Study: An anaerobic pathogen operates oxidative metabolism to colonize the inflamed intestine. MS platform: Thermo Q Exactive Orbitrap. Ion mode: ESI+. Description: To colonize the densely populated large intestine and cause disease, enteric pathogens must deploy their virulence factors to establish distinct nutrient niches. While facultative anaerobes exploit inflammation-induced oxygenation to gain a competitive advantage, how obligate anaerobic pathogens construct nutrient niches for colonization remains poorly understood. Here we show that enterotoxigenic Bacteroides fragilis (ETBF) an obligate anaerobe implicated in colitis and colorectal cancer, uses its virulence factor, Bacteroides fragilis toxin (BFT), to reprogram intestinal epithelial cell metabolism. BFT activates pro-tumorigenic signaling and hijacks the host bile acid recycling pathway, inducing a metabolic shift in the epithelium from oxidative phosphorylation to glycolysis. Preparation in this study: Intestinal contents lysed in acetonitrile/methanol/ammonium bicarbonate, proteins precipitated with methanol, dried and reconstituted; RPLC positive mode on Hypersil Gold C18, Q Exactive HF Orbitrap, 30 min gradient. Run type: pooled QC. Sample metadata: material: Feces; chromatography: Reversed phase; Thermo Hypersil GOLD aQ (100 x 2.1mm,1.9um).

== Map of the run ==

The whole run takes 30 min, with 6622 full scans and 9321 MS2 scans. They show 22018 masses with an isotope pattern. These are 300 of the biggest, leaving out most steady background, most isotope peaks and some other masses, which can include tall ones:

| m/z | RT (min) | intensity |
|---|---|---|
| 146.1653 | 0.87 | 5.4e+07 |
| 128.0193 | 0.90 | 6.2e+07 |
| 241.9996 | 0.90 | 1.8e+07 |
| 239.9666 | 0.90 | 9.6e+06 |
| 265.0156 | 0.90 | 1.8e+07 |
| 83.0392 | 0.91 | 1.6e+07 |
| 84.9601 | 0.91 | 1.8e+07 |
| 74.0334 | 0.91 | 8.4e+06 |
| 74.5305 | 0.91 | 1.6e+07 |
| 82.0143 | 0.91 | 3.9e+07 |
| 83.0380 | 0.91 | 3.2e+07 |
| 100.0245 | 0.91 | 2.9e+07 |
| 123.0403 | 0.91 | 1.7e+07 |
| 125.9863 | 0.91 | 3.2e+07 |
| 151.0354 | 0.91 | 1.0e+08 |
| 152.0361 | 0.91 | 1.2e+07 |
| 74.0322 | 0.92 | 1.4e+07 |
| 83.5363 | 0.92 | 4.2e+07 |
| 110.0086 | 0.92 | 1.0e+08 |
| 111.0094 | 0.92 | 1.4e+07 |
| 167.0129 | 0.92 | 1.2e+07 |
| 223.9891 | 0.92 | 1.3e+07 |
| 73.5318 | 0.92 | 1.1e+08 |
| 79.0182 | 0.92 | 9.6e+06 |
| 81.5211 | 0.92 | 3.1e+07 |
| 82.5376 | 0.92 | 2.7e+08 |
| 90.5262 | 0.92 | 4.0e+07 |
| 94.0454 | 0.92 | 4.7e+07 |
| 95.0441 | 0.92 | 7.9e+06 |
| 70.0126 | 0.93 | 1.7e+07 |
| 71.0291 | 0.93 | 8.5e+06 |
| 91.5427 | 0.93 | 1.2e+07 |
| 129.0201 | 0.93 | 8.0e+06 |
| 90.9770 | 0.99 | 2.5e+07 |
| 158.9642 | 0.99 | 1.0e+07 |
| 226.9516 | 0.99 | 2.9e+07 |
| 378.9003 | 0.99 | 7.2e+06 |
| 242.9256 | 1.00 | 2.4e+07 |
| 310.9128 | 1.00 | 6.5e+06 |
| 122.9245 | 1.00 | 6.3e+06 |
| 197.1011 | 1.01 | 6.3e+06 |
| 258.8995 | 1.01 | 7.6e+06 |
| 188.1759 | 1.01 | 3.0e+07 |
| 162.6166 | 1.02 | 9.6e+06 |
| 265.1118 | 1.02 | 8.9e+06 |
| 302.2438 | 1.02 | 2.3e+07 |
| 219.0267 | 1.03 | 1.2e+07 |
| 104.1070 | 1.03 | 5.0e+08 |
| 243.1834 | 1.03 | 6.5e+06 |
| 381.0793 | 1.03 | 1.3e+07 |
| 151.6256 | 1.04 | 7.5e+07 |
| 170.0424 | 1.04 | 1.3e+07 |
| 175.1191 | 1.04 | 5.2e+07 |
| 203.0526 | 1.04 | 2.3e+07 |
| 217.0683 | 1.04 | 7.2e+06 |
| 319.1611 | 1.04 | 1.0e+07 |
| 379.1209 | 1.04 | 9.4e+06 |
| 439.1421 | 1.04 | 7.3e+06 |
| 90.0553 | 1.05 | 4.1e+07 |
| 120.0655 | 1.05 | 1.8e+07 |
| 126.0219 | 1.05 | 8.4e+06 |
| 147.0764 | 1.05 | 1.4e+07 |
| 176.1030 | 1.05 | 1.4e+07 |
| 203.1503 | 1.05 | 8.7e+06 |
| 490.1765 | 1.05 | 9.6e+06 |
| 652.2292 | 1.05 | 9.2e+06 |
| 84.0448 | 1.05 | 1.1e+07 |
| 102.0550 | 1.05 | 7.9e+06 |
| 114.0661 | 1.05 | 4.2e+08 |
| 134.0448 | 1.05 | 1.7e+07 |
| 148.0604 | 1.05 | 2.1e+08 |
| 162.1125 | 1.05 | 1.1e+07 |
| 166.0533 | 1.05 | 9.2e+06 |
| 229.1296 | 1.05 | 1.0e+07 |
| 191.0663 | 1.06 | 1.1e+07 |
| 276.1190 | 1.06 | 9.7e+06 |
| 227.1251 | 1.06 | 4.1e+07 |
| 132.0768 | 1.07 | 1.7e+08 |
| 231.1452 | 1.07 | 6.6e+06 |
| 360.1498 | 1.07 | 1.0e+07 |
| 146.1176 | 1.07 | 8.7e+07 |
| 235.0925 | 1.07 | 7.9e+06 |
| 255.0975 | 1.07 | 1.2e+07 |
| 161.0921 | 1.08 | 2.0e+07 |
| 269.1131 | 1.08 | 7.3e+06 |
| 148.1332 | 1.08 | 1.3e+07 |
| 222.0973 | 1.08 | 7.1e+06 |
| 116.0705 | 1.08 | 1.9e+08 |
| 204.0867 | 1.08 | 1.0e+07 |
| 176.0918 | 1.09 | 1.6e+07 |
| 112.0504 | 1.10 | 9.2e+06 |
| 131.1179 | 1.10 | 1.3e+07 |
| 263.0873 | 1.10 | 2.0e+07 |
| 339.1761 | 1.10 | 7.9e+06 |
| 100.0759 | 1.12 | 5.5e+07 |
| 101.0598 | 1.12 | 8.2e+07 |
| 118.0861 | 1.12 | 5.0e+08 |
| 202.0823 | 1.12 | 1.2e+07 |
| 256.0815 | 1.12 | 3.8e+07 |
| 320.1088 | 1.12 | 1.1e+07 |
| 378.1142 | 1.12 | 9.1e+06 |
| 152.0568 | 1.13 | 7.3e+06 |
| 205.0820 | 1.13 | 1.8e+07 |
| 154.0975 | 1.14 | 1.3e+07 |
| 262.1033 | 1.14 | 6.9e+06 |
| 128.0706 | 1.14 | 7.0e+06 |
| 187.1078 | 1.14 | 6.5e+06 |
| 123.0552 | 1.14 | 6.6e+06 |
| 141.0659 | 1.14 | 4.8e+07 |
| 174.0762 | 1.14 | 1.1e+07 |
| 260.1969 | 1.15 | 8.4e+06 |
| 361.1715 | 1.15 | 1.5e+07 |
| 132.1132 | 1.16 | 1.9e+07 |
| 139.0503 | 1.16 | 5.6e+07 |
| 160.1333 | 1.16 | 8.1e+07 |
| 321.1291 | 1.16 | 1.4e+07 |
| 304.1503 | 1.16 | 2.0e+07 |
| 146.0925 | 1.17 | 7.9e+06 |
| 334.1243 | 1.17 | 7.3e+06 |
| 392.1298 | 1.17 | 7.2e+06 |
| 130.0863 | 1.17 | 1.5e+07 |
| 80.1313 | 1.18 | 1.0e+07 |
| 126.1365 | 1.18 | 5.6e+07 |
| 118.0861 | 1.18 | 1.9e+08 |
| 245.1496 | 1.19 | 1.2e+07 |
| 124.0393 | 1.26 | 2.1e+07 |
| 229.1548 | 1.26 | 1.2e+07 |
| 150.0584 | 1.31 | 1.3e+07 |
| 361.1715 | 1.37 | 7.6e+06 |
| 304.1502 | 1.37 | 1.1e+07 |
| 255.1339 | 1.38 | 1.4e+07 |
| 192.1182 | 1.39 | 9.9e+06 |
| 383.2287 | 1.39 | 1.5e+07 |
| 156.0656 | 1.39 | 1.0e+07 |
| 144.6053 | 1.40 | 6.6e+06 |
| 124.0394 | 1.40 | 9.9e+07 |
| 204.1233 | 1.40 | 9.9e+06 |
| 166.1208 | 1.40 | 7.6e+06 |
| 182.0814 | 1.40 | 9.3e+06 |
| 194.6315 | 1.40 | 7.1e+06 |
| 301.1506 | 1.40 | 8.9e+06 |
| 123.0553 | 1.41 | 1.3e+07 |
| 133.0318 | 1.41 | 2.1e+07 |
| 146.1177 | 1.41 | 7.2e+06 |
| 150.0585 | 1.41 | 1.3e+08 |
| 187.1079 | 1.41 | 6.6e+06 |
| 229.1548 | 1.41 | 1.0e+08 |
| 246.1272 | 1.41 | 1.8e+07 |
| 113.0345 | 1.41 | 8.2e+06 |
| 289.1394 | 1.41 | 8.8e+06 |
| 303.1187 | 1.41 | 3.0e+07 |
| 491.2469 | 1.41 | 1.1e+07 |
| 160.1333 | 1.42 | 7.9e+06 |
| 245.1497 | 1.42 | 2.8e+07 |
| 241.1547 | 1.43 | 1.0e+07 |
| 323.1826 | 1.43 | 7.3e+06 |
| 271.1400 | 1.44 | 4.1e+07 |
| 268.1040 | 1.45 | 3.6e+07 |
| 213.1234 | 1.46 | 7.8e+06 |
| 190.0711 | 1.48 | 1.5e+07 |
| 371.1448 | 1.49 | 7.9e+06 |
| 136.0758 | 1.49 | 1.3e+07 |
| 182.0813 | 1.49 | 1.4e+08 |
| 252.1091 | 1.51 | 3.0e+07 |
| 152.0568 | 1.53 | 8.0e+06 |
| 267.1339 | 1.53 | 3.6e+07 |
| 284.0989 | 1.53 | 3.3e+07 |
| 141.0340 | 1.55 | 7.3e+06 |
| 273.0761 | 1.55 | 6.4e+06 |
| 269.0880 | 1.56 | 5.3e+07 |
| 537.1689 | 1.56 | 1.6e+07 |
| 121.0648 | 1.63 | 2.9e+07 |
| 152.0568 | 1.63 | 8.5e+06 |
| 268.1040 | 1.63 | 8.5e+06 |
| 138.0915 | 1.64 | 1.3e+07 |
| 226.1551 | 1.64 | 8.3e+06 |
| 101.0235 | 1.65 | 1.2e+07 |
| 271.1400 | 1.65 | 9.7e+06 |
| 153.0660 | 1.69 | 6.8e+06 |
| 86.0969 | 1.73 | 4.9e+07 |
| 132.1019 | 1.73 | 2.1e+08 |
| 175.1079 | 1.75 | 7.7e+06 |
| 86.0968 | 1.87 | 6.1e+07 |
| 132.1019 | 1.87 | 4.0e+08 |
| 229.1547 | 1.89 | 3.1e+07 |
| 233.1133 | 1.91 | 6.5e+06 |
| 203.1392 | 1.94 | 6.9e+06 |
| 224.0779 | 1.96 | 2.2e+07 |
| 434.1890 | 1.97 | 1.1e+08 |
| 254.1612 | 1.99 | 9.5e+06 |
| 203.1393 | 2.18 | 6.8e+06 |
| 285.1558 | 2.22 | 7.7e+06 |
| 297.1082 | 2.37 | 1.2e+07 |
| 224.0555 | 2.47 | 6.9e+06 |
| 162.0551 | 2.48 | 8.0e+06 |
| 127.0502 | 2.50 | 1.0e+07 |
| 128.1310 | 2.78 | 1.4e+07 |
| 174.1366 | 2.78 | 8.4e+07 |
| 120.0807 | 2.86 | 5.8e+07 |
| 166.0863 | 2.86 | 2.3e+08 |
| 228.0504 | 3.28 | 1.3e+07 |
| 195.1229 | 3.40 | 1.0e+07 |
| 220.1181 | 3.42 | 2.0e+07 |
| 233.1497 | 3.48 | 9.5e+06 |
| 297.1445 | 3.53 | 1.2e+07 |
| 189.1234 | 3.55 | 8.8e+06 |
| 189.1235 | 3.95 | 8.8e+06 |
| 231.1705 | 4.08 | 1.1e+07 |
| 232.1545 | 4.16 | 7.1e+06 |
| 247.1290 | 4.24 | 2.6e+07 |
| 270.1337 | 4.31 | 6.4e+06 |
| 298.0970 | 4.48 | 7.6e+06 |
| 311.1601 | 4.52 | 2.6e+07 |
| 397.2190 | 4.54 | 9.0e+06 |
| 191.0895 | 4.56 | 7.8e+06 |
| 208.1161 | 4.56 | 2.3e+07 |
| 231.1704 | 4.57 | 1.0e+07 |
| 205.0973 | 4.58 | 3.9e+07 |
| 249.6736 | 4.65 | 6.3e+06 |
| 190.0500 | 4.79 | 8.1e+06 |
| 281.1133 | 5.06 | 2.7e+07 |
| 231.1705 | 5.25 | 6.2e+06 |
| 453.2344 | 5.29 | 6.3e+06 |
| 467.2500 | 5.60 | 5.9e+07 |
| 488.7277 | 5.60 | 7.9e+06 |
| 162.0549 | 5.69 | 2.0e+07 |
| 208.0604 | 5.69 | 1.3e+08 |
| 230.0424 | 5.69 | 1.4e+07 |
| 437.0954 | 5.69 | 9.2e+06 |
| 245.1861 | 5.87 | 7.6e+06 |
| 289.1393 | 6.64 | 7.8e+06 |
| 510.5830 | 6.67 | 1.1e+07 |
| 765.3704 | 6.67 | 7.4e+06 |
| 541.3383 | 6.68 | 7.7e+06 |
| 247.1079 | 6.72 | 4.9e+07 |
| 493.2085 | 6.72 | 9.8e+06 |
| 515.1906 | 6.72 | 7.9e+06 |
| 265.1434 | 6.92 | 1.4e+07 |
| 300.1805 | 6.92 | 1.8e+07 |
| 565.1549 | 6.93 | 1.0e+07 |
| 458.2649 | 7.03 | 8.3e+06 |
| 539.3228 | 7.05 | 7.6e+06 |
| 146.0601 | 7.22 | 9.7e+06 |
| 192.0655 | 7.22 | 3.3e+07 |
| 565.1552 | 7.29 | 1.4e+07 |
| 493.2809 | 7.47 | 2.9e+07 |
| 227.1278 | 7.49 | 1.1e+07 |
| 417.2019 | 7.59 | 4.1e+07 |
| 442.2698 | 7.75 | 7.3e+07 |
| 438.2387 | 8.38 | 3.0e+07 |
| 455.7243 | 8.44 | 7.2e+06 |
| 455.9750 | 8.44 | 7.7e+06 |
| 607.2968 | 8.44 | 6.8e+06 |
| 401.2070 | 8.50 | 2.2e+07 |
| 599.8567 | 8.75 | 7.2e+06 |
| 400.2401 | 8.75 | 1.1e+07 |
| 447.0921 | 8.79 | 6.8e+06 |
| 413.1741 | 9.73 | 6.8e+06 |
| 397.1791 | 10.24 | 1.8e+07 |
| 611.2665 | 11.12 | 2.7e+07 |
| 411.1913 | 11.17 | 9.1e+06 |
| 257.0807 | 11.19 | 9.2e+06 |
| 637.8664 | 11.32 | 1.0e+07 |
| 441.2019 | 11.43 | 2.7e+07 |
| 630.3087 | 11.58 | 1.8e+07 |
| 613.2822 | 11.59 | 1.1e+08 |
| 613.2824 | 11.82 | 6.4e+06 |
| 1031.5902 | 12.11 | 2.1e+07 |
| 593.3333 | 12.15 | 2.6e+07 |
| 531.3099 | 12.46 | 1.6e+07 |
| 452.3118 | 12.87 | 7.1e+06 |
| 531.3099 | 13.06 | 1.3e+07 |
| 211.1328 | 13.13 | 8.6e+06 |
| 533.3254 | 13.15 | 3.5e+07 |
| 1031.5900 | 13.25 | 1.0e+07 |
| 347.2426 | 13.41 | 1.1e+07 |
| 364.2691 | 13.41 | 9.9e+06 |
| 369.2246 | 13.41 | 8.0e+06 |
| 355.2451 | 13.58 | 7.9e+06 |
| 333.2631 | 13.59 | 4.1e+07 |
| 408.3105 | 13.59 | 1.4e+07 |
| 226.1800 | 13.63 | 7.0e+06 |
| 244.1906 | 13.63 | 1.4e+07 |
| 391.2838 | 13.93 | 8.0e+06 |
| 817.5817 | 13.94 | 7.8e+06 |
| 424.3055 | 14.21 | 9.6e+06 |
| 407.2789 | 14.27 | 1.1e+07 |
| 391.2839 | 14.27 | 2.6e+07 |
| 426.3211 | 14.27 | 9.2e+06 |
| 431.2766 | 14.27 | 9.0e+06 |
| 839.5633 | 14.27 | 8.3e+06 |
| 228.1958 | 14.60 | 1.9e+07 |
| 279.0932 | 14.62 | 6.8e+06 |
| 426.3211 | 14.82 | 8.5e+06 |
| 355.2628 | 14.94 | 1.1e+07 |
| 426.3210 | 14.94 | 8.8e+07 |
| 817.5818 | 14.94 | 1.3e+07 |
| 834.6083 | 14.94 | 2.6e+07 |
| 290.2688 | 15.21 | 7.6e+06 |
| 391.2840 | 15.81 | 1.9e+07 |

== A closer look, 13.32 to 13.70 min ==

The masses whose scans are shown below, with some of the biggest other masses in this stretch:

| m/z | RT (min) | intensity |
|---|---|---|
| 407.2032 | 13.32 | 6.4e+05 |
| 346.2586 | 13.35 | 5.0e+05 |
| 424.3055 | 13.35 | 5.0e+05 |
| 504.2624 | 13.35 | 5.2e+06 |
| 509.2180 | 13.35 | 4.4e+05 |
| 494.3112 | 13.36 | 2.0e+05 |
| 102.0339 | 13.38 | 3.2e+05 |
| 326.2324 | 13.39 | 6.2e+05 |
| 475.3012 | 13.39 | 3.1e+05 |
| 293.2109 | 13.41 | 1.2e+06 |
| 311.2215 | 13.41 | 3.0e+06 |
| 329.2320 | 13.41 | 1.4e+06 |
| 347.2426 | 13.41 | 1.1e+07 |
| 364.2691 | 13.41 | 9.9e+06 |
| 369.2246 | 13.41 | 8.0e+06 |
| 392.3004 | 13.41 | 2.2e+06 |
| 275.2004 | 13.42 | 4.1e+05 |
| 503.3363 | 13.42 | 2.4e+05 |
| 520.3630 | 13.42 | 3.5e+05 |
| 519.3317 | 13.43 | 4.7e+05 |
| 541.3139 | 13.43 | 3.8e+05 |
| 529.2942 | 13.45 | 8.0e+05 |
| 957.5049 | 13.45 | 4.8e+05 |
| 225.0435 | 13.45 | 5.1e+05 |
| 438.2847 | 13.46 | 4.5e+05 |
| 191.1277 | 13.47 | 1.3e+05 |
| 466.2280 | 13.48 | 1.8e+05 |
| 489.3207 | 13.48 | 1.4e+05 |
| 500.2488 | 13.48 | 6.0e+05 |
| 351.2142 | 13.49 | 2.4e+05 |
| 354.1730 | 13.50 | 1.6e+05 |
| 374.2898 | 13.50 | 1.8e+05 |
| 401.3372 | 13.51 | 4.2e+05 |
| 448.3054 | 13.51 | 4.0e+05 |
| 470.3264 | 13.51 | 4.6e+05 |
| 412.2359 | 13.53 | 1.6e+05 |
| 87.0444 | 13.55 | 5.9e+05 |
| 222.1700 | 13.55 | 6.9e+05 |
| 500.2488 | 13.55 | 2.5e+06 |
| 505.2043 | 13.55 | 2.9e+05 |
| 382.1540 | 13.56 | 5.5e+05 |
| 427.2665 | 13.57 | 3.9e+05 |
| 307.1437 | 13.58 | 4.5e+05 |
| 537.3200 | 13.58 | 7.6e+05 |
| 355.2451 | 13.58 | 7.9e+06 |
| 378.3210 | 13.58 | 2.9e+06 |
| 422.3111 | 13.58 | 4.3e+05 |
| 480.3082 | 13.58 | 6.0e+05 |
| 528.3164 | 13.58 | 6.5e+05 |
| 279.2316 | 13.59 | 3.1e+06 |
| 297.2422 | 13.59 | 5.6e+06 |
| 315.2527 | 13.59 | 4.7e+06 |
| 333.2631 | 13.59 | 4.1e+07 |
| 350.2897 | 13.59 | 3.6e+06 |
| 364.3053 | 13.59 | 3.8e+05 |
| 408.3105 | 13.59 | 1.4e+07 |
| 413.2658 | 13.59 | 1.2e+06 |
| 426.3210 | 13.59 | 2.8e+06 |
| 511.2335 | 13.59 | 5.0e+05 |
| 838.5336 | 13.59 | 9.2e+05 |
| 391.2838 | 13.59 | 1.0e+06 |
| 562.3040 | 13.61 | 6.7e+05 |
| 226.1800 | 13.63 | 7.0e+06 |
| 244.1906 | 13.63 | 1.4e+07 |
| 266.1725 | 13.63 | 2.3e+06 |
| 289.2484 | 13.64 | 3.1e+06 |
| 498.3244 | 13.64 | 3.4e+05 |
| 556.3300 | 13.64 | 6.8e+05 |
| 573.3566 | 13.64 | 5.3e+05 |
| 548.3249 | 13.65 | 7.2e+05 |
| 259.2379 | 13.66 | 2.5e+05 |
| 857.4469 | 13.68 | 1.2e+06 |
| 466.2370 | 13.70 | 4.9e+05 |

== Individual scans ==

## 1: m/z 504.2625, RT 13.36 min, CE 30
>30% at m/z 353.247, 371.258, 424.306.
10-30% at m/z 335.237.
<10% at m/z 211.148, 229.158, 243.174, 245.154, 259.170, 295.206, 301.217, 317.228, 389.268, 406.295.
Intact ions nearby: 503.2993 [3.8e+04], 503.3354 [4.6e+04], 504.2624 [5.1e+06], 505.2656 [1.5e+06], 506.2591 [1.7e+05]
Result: Ion formula probably C24H42NO8S+.

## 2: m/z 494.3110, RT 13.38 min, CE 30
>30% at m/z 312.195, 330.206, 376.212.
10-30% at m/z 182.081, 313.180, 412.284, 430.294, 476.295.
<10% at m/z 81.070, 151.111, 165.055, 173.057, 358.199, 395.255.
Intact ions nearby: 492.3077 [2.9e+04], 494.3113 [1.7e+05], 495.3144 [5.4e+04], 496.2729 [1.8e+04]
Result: Ion formula probably C27H44NO7+. This scan alone may not settle the call.
Peak assignments:
- 81.070 = C6H9+
- 151.111 = C10H15O+
- 165.055 = C9H9O3+
- 182.081 = C9H12NO3+
- 330.206 = C20H28NO3+
- 376.212 = C21H30NO5+
- 412.284 = C26H38NO3+
- 430.294 = C26H40NO4+ (loss of CH2O2 + H2O)

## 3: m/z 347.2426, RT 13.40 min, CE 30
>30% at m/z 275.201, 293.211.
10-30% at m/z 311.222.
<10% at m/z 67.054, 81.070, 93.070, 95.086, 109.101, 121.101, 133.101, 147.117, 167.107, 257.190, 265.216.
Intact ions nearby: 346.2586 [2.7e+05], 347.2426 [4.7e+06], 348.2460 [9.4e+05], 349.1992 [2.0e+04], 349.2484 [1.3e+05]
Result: C18H35O6+; most likely C18H34O6 as [M+H]+. No structure assigned. Likely class: Fatty Acyls.
Peak assignments:
- 67.054 = C5H7+
- 81.070 = C6H9+
- 93.070 = C7H9+
- 95.086 = C7H11+
- 109.101 = C8H13+
- 121.101 = C9H13+
- 133.101 = C10H13+
- 147.117 = C11H15+
- 167.107 = C10H15O2+
- 257.190 = C18H25O+
- 265.216 = C17H29O2+
- 275.201 = C18H27O2+
- 293.211 = C18H29O3+ (loss of 3 H2O)
- 311.222 = C18H31O4+ (loss of 2 H2O)

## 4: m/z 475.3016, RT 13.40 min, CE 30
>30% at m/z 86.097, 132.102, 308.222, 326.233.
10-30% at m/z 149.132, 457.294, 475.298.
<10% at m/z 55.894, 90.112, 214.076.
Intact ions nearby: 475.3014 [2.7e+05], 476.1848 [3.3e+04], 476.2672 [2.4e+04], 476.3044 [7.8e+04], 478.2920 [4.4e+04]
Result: Ion formula probably C23H43N2O8+. Likely class: Carboxylic acids and derivatives.
Peak assignments:
- 86.097 = C5H12N+
- 132.102 = C6H14NO2+
- 149.132 = C11H17+
- 308.222 = C18H30NO3+
- 326.233 = C18H32NO4+
- 475.298 = C23H43N2O8+ (precursor)

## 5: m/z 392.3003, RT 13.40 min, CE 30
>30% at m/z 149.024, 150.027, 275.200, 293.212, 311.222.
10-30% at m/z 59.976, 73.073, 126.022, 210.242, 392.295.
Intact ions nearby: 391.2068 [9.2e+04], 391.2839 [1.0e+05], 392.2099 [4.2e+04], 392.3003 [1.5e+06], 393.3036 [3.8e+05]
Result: Tentative formulas, best first: C20H42NO6+, score 0.80. Under C20H42NO6+: assigned product ions: 311.222 C18H31O4+, 293.212 C18H29O3+, 275.200 C18H27O2+.

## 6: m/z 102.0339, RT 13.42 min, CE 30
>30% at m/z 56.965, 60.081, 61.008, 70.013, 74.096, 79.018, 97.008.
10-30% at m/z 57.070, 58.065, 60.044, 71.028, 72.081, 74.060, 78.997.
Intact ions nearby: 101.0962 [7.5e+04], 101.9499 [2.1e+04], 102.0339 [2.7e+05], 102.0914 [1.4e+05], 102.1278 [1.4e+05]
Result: Unassigned. The spectrum may be mixed.

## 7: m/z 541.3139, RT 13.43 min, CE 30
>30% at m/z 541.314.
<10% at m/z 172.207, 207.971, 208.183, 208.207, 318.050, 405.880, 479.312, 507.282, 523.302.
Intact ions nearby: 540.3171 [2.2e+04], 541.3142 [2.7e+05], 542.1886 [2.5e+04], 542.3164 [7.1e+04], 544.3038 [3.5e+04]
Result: Ion formula probably C30H46NaO7+.

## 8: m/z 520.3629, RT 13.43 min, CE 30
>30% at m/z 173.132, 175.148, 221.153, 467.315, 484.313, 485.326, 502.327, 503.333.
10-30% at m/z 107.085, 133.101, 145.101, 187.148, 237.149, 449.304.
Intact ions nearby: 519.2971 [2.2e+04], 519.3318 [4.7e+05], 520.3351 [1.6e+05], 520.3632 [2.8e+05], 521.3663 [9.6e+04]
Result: C30H50NO6+; most likely C30H46O6 as [M+NH4]+. No structure assigned.
Peak assignments:
- 107.085 = C8H11+
- 133.101 = C10H13+
- 145.101 = C11H13+
- 173.132 = C13H17+
- 175.148 = C13H19+
- 187.148 = C14H19+
- 221.153 = C14H21O2+
- 237.149 = C14H21O3+
- 449.304 = C30H41O3+
- 467.315 = C30H43O4+ (loss of 2 H2O + NH3)
- 485.326 = C30H45O5+ (loss of H2O + NH3)

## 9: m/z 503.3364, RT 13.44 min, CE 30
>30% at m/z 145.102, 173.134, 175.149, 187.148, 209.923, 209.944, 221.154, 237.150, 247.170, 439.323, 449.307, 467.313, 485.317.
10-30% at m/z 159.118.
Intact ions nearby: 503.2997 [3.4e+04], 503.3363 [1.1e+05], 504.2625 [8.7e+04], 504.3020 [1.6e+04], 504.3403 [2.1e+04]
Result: Comes out with scan 8, and the two masses fit one molecule, C30H46O6, as [M+NH4]+ there and [M+H]+ here. The ion is then C30H47O6+.

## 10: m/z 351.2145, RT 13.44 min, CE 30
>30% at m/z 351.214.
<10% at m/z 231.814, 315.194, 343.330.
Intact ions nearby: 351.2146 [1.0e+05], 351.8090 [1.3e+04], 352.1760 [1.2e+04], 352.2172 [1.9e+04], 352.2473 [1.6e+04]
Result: Ion formula C18H32NaO5+; adduct and structure open. Another ion of the same compound would help confirm this.

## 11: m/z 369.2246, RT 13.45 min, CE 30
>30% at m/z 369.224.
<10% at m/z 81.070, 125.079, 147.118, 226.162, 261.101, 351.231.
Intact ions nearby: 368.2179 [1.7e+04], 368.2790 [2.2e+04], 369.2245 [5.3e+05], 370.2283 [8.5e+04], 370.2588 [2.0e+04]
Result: Comes out with scan 3, and together they fit one molecule, C18H34O6, as [M+H]+ there and [M+Na]+ here. That would make the ion C18H34NaO6+.

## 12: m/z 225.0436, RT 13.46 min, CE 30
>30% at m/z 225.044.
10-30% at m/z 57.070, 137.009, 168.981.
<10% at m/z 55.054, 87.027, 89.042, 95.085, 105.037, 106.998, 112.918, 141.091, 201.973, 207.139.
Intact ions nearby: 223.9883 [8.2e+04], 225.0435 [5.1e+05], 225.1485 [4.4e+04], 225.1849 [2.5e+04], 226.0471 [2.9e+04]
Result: Ion formula probably C8H17OS3+.
Peak assignments:
- 55.054 = C4H7+
- 57.070 = C4H9+
- 87.027 = C4H7S+
- 89.042 = C4H9S+
- 95.085 = C7H11+
- 105.037 = C4H9OS+
- 106.998 = C3H7S2+
- 137.009 = C4H9OS2+ (loss of C4H8S)
- 168.981 = C4H9OS3+ (loss of C4H8)
- 225.044 = C8H17OS3+ (precursor)
Structure candidates for C8H16OS3 [M+H]+, most likely first:
- CC1(C)CS(=O)CC(C)(C)SS1 (in silico) 0.08
- Foetisulfide A, CCC(C)SSCC=C[S+](C)[O-] 0.05
- CC1(C)CS(=O)C(C)(C)CSS1 (in silico) 0.04
- CC1(C)CSSCC(C)(C)S1=O (in silico) 0.03
- other 0.80

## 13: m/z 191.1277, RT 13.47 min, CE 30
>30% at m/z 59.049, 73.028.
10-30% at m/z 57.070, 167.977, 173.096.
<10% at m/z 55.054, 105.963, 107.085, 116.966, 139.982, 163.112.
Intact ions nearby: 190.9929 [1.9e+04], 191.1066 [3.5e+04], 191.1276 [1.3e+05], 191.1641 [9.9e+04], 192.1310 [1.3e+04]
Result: C9H19O4+; most likely C9H18O4 as [M+H]+. No structure assigned. The spectrum may be mixed.
Peak assignments:
- 57.070 = C4H9+
- 59.049 = C3H7O+
- 73.028 = C3H5O2+
Structure candidates for C9H18O4 [M+H]+, most likely first:
- 2-(2-butoxyethoxy)ethyl formate, CCCCOCCOCCOC=O 0.13
- other 0.87

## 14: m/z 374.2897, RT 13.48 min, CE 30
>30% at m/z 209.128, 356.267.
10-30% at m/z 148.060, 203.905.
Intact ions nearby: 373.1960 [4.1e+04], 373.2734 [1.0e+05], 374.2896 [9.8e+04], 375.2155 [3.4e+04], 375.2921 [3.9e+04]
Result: Ion formula probably C20H40NO5+. Another ion of the same compound would help confirm this. Much of the strong signal is not assigned to this ion.

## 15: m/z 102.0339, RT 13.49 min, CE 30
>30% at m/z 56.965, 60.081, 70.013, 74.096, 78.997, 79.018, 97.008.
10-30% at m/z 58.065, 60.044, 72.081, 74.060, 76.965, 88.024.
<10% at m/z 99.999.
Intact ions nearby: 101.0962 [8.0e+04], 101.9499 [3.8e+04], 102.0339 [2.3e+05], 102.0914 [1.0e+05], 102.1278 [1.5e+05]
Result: Unassigned. The spectrum may be mixed.

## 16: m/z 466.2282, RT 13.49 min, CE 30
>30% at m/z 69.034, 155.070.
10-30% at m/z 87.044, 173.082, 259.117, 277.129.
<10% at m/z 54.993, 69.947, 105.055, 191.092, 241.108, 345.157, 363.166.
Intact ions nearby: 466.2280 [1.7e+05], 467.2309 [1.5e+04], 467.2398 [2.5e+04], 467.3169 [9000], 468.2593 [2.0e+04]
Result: [M+NH4]+ of C20H32O11; best candidate, uncertain: CC(O)CC(=O)OC(C)CC(=O)OC(C)CC(=O)OC(C)CC(=O)OC(C)CC(=O)O. Likely class: Carboxylic acids and derivatives.
Peak assignments:
- 69.034 = C4H5O+
- 87.044 = C4H7O2+
- 155.070 = C8H11O3+
- 173.082 = C8H13O4+
- 191.092 = C8H15O5+
- 241.108 = C12H17O5+
- 259.117 = C12H19O6+
- 363.166 = C16H27O9+
Structure candidates for C20H32O11 [M+NH4]+, most likely first:
- CC(O)CC(=O)OC(C)CC(=O)OC(C)CC(=O)OC(C)CC(=O)OC(C)CC(=O)O 0.68
- other 0.32

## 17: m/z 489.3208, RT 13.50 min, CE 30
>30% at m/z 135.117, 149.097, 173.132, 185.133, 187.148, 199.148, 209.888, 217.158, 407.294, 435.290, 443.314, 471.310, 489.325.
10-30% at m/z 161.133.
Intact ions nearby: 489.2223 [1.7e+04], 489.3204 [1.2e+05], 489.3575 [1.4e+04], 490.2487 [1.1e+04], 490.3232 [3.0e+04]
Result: Mass differences fit H2O to 471.310, 3 H2O to 435.290. Fragments with one fitting formula: 173.132 C13H17+, 161.133 C12H17+, 149.097 C10H13O+, 135.117 C10H15+.

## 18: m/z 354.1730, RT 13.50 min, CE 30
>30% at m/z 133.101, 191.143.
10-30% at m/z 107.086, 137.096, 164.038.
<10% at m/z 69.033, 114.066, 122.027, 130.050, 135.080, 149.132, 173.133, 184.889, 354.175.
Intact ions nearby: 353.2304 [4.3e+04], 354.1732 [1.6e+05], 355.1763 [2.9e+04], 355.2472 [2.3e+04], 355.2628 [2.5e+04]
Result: C18H28NO4S+; most likely C18H27NO4S as [M+H]+. No structure assigned.
Peak assignments:
- 107.086 = C8H11+
- 122.027 = C3H8NO2S+
- 133.101 = C10H13+
- 137.096 = C9H13O+
- 149.132 = C11H17+
- 164.038 = C5H10NO3S+
- 173.133 = C13H17+
- 191.143 = C13H19O+
- 354.175 = C18H28NO4S+ (precursor)

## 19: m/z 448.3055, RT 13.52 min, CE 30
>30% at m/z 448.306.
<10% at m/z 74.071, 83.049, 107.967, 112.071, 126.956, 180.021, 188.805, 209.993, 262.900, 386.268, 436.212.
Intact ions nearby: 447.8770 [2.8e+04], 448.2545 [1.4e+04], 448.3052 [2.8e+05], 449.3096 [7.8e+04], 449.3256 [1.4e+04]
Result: Ion formula probably C26H42NO5+. Another ion of the same compound would help confirm this.

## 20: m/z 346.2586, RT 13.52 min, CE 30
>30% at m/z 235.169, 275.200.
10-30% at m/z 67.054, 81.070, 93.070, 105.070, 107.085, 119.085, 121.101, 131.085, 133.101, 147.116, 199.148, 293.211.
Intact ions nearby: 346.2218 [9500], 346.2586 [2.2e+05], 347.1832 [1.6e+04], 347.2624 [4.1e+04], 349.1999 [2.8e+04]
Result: Tentatively the lipid FA 18:2;O3 (C18H32O5, [M+NH4]+).
Peak assignments:
- 67.054 = C5H7+
- 81.070 = C6H9+
- 93.070 = C7H9+
- 105.070 = C8H9+
- 107.085 = C8H11+
- 119.085 = C9H11+
- 121.101 = C9H13+
- 131.085 = C10H11+
- 133.101 = C10H13+
- 147.116 = C11H15+
- 199.148 = C15H19+
- 235.169 = C15H23O2+
- 275.200 = C18H27O2+
- 293.211 = C18H29O3+ (loss of 2 H2O + NH3)

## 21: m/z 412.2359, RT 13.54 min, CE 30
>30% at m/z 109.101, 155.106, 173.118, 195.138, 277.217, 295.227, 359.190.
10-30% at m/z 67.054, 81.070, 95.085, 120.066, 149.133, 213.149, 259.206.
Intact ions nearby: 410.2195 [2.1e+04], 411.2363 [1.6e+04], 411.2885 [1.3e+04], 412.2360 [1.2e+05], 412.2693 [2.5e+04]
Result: C18H38NO7S+; most likely C18H34O7S as [M+NH4]+. No structure assigned.
Peak assignments:
- 67.054 = C5H7+
- 81.070 = C6H9+
- 95.085 = C7H11+
- 109.101 = C8H13+
- 149.133 = C11H17+
- 155.106 = C9H15O2+
- 173.118 = C9H17O3+
- 195.138 = C12H19O2+
- 213.149 = C12H21O3+
- 359.190 = C18H31O5S+ (loss of 2 H2O + NH3)

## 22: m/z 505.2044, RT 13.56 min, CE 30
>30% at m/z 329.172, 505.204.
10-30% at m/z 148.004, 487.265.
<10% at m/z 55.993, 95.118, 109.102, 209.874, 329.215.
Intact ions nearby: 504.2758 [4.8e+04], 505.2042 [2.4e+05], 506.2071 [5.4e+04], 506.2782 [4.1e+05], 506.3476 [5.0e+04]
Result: Ion formula probably C24H34NaO10+.
Peak assignments:
- 109.102 = C8H13+
- 329.172 = C18H26NaO4+
- 505.204 = C24H34NaO10+ (precursor)

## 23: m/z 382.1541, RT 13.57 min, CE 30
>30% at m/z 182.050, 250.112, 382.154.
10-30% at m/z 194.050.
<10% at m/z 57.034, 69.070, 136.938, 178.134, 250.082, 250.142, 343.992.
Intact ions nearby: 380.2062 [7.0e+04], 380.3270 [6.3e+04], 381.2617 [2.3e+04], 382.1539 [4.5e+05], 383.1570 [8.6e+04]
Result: [M+H]+ of C16H23N5O4S, probably CSc1nc(NCC=C(C)C)c2ncn(C3OC(CO)C(O)C3O)c2n1. Likely class: Purine nucleosides.
Peak assignments:
- 182.050 = C6H8N5S+
- 194.050 = C7H8N5S+
- 250.112 = C11H16N5S+ (*n1cnc2c(NCC=C(C)C)nc(SC)nc21)
- 382.154 = C16H24N5O4S+ (precursor)
Structure candidates for C16H23N5O4S [M+H]+, most likely first:
- CSc1nc(NCC=C(C)C)c2ncn(C3OC(CO)C(O)C3O)c2n1 0.78
- other 0.22

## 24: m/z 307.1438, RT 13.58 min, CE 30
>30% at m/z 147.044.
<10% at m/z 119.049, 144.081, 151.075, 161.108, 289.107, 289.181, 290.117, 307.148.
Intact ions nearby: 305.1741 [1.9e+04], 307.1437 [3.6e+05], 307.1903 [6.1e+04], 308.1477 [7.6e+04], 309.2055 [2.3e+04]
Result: [M+H]+ of C19H18N2O2; best candidate, uncertain: O=C(C=Cc1ccc(O)cc1)NCCc1c[nH]c2ccccc12. Likely class: Indoles and derivatives.
Peak assignments:
- 144.081 = C10H10N+
- 147.044 = C9H7O2+
Structure candidates for C19H18N2O2 [M+H]+, most likely first:
- O=C(C=Cc1ccc(O)cc1)NCCc1c[nH]c2ccccc12 0.56
- O=C(C=Cc1ccc(O)cc1)NCCc1cc2ccccc2[nH]1 0.03
- other 0.41

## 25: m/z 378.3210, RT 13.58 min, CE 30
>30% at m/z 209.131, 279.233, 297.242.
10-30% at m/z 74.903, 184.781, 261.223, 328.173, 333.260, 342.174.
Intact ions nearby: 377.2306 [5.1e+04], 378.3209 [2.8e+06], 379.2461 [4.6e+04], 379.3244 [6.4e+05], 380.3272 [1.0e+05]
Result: Ion formula probably C20H44NO5+.
Peak assignments:
- 279.233 = C18H31O2+
- 297.242 = C18H33O3+
Structure candidates for C20H40O5 [M+NH4]+, most likely first:
- methyl 10,18-dihydroxy-9-methoxyoctadecanoate, COC(=O)CCCCCCCC(OC)C(O)CCCCCCCCO 0.13
- methyl 9,18-dihydroxy-10-methoxyoctadecanoate, COC(=O)CCCCCCCC(O)C(CCCCCCCCO)OC 0.03
- other 0.84

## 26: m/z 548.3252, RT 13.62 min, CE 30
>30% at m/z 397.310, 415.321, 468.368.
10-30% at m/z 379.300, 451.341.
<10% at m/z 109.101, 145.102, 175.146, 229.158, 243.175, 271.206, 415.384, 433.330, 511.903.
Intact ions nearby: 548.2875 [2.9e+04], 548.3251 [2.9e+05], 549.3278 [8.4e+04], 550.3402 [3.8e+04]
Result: Ion formula C27H50NO8S+; adduct and structure open.

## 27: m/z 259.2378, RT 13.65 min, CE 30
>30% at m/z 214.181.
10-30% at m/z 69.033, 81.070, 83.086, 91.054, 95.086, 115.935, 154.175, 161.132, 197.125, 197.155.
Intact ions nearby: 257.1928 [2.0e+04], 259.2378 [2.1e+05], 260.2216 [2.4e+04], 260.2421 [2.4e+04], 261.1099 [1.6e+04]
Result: Ion formula probably C14H31N2O2+. This scan alone may not settle the call.
Peak assignments:
- 69.033 = C4H5O+
- 81.070 = C6H9+
- 83.086 = C6H11+
- 91.054 = C7H7+
- 95.086 = C7H11+
- 214.181 = C12H24NO2+ (loss of C2H7N)

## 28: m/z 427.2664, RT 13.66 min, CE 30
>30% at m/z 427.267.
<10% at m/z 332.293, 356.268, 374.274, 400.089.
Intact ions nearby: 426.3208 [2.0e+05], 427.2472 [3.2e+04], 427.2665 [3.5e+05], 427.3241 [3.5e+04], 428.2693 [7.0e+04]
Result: Ion formula C21H40NaO7+; adduct and structure open. Another ion of the same compound would help confirm this.

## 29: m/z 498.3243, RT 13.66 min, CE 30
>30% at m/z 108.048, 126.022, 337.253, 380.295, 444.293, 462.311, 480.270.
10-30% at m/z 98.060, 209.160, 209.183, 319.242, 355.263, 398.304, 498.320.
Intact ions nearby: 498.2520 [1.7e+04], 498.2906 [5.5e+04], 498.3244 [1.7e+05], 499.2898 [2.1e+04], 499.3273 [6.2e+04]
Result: [M+H]+ of C27H47NO5S; best candidate, uncertain: CC(CCC(=O)NCCS(C)=O)C1CCC2C3C(O)CC4CC(O)CCC4(C)C3CC(O)C12C. Likely class: Steroids and steroid derivatives.
Peak assignments:
- 98.060 = C5H8NO+
- 108.048 = C3H10NOS+
- 126.022 = C2H8NO3S+
- 319.242 = C24H31+
- 337.253 = C24H33O+
- 355.263 = C24H35O2+
- 380.295 = C26H38NO+
- 444.293 = C27H42NO2S+ (loss of 3 H2O)
- 498.320 = C27H48NO5S+ (precursor)
Structure candidates for C27H47NO5S [M+H]+, most likely first:
- CC(CCC(=O)NCCS(C)=O)C1CCC2C3C(O)CC4CC(O)CCC4(C)C3CC(O)C12C 0.53
- other 0.47

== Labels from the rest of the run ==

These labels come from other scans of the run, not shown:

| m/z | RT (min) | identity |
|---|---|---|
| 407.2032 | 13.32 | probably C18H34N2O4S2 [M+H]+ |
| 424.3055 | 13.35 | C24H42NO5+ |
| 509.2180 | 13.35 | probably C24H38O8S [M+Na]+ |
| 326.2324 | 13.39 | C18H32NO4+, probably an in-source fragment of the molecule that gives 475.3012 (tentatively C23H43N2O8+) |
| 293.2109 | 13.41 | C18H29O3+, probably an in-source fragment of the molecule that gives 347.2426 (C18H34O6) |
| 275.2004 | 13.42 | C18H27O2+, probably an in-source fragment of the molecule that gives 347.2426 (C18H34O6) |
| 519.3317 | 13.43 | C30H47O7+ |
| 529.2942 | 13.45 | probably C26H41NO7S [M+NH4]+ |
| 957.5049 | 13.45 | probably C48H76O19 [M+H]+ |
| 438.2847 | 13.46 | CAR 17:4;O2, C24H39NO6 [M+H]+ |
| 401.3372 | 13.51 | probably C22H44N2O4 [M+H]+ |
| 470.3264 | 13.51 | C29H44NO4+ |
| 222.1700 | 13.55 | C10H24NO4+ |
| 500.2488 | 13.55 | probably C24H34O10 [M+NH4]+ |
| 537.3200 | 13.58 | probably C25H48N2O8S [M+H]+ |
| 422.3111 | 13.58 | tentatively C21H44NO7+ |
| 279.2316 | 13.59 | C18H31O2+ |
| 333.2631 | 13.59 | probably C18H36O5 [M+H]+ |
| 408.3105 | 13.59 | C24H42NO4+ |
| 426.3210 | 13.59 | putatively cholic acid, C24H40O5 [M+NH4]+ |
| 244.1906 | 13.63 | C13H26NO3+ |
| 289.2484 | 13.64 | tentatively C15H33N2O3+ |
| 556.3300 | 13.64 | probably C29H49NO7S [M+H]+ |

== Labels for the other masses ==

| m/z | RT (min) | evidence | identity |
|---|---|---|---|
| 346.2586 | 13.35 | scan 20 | tentatively FA 18:2;O3, C18H32O5 [M+NH4]+ |
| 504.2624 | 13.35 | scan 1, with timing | probably [M+NH4]+ of the molecule that gives 509.2180 (C24H38O8S) |
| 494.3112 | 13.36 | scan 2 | tentatively C27H44NO7+ |
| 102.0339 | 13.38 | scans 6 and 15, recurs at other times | not assigned (perhaps background, or a peak's tail) |
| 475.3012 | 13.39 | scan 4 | tentatively C23H43N2O8+ |
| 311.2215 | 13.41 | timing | probably [M+H-2H2O]+ of the molecule that gives 347.2426 (C18H34O6) |
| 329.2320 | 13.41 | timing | probably [M+H-H2O]+ of the molecule that gives 347.2426 (C18H34O6) |
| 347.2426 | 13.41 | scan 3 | probably C18H34O6 [M+H]+ |
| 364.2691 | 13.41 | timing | probably [M+NH4]+ of the molecule that gives 347.2426 (C18H34O6) |
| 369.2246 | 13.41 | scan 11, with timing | probably [M+Na]+ of the molecule that gives 347.2426 (C18H34O6) |
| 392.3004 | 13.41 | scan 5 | not assigned |
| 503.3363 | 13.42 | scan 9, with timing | probably [M+H]+ of the molecule that gives 520.3630 (C30H46O6) |
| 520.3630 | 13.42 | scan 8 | probably C30H46O6 [M+NH4]+ |
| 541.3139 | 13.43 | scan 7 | tentatively C30H46NaO7+ |
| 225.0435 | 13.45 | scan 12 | tentatively C8H17OS3+ |
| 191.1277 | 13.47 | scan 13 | probably C9H18O4 [M+H]+ (the spectrum may be mixed) |
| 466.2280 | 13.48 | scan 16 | tentatively CC(O)CC(=O)OC(C)CC(=O)OC(C)CC(=O)OC(C)CC(=O)OC(C)CC(=O)O, C20H32O11 [M+NH4]+ |
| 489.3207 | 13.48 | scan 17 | not assigned |
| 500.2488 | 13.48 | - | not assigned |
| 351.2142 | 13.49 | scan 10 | probably C18H32NaO5+ |
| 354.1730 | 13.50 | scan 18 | probably C18H27NO4S [M+H]+ |
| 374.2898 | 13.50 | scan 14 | tentatively C20H40NO5+ (the spectrum may be mixed) |
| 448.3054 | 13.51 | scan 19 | tentatively C26H42NO5+ |
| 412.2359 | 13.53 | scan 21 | probably C18H34O7S [M+NH4]+ |
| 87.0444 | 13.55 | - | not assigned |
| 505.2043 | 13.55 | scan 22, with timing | probably [M+Na]+ of the molecule that gives 500.2488 (C24H34O10) |
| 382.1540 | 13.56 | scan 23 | likely CSc1nc(NCC=C(C)C)c2ncn(C3OC(CO)C(O)C3O)c2n1, C16H23N5O4S [M+H]+ |
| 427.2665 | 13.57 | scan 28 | probably C21H40NaO7+ |
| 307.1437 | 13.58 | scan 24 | tentatively O=C(C=Cc1ccc(O)cc1)NCCc1c[nH]c2ccccc12, C19H18N2O2 [M+H]+ |
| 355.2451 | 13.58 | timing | probably [M+Na]+ of the molecule that gives 333.2631 (C18H36O5) |
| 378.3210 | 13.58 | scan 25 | tentatively C20H44NO5+ |
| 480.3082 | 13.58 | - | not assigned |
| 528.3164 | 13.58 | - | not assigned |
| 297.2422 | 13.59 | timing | probably [M+H-2H2O]+ of the molecule that gives 333.2631 (C18H36O5) |
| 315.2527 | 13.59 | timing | probably [M+H-H2O]+ of the molecule that gives 333.2631 (C18H36O5) |
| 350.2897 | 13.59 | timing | probably [M+NH4]+ of the molecule that gives 333.2631 (C18H36O5) |
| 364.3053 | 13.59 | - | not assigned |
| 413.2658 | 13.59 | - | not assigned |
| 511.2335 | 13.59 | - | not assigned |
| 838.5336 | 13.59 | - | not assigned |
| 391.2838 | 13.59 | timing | probably [M+H-H2O]+ of the molecule that gives 426.3210 (putatively cholic acid) |
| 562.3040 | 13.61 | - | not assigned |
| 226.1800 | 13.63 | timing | probably [M+H-H2O]+ of the molecule that gives 244.1906 (C13H25NO3) |
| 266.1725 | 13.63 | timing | probably [M+Na]+ of the molecule that gives 244.1906 (C13H25NO3) |
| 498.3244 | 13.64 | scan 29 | tentatively CC(CCC(=O)NCCS(C)=O)C1CCC2C3C(O)CC4CC(O)CCC4(C)C3CC(O)C12C, C27H47NO5S [M+H]+ |
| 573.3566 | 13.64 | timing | probably [M+NH4]+ of the molecule that gives 556.3300 (C29H49NO7S) |
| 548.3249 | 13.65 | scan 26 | probably C27H50NO8S+ |
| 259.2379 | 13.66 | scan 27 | tentatively C14H31N2O2+ |
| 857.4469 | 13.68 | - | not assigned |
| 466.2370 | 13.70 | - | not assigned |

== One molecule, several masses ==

- At 13.35 min, 2 masses probably come from one molecule, C24H38O8S: 509.2180 [M+Na]+ and 504.2624 [M+NH4]+.
- At 13.41 min, 7 masses probably come from one molecule, C18H34O6: 347.2426 [M+H]+, 369.2246 [M+Na]+, 364.2691 [M+NH4]+, 329.2320 [M+H-H2O]+, 311.2215 [M+H-2H2O]+, 275.2004 fragment and 293.2109 fragment.
- At 13.42 min, 2 masses probably come from one molecule, C30H46O6: 520.3630 [M+NH4]+ and 503.3363 [M+H]+.
- At 13.55 min, 2 masses probably come from one molecule, C24H34O10: 500.2488 [M+NH4]+ and 505.2043 [M+Na]+.
- At 13.59 min, 2 masses probably come from one molecule, putatively cholic acid (C24H40O5): 426.3210 [M+NH4]+ and 391.2838 [M+H-H2O]+.
- At 13.59 min, 5 masses probably come from one molecule, C18H36O5: 333.2631 [M+H]+, 355.2451 [M+Na]+, 350.2897 [M+NH4]+, 315.2527 [M+H-H2O]+ and 297.2422 [M+H-2H2O]+.
- At 13.63 min, 3 masses probably come from one molecule, C13H25NO3: 244.1906 [M+H]+, 266.1725 [M+Na]+ and 226.1800 [M+H-H2O]+.
- At 13.64 min, 2 masses probably come from one molecule, C29H49NO7S: 556.3300 [M+H]+ and 573.3566 [M+NH4]+.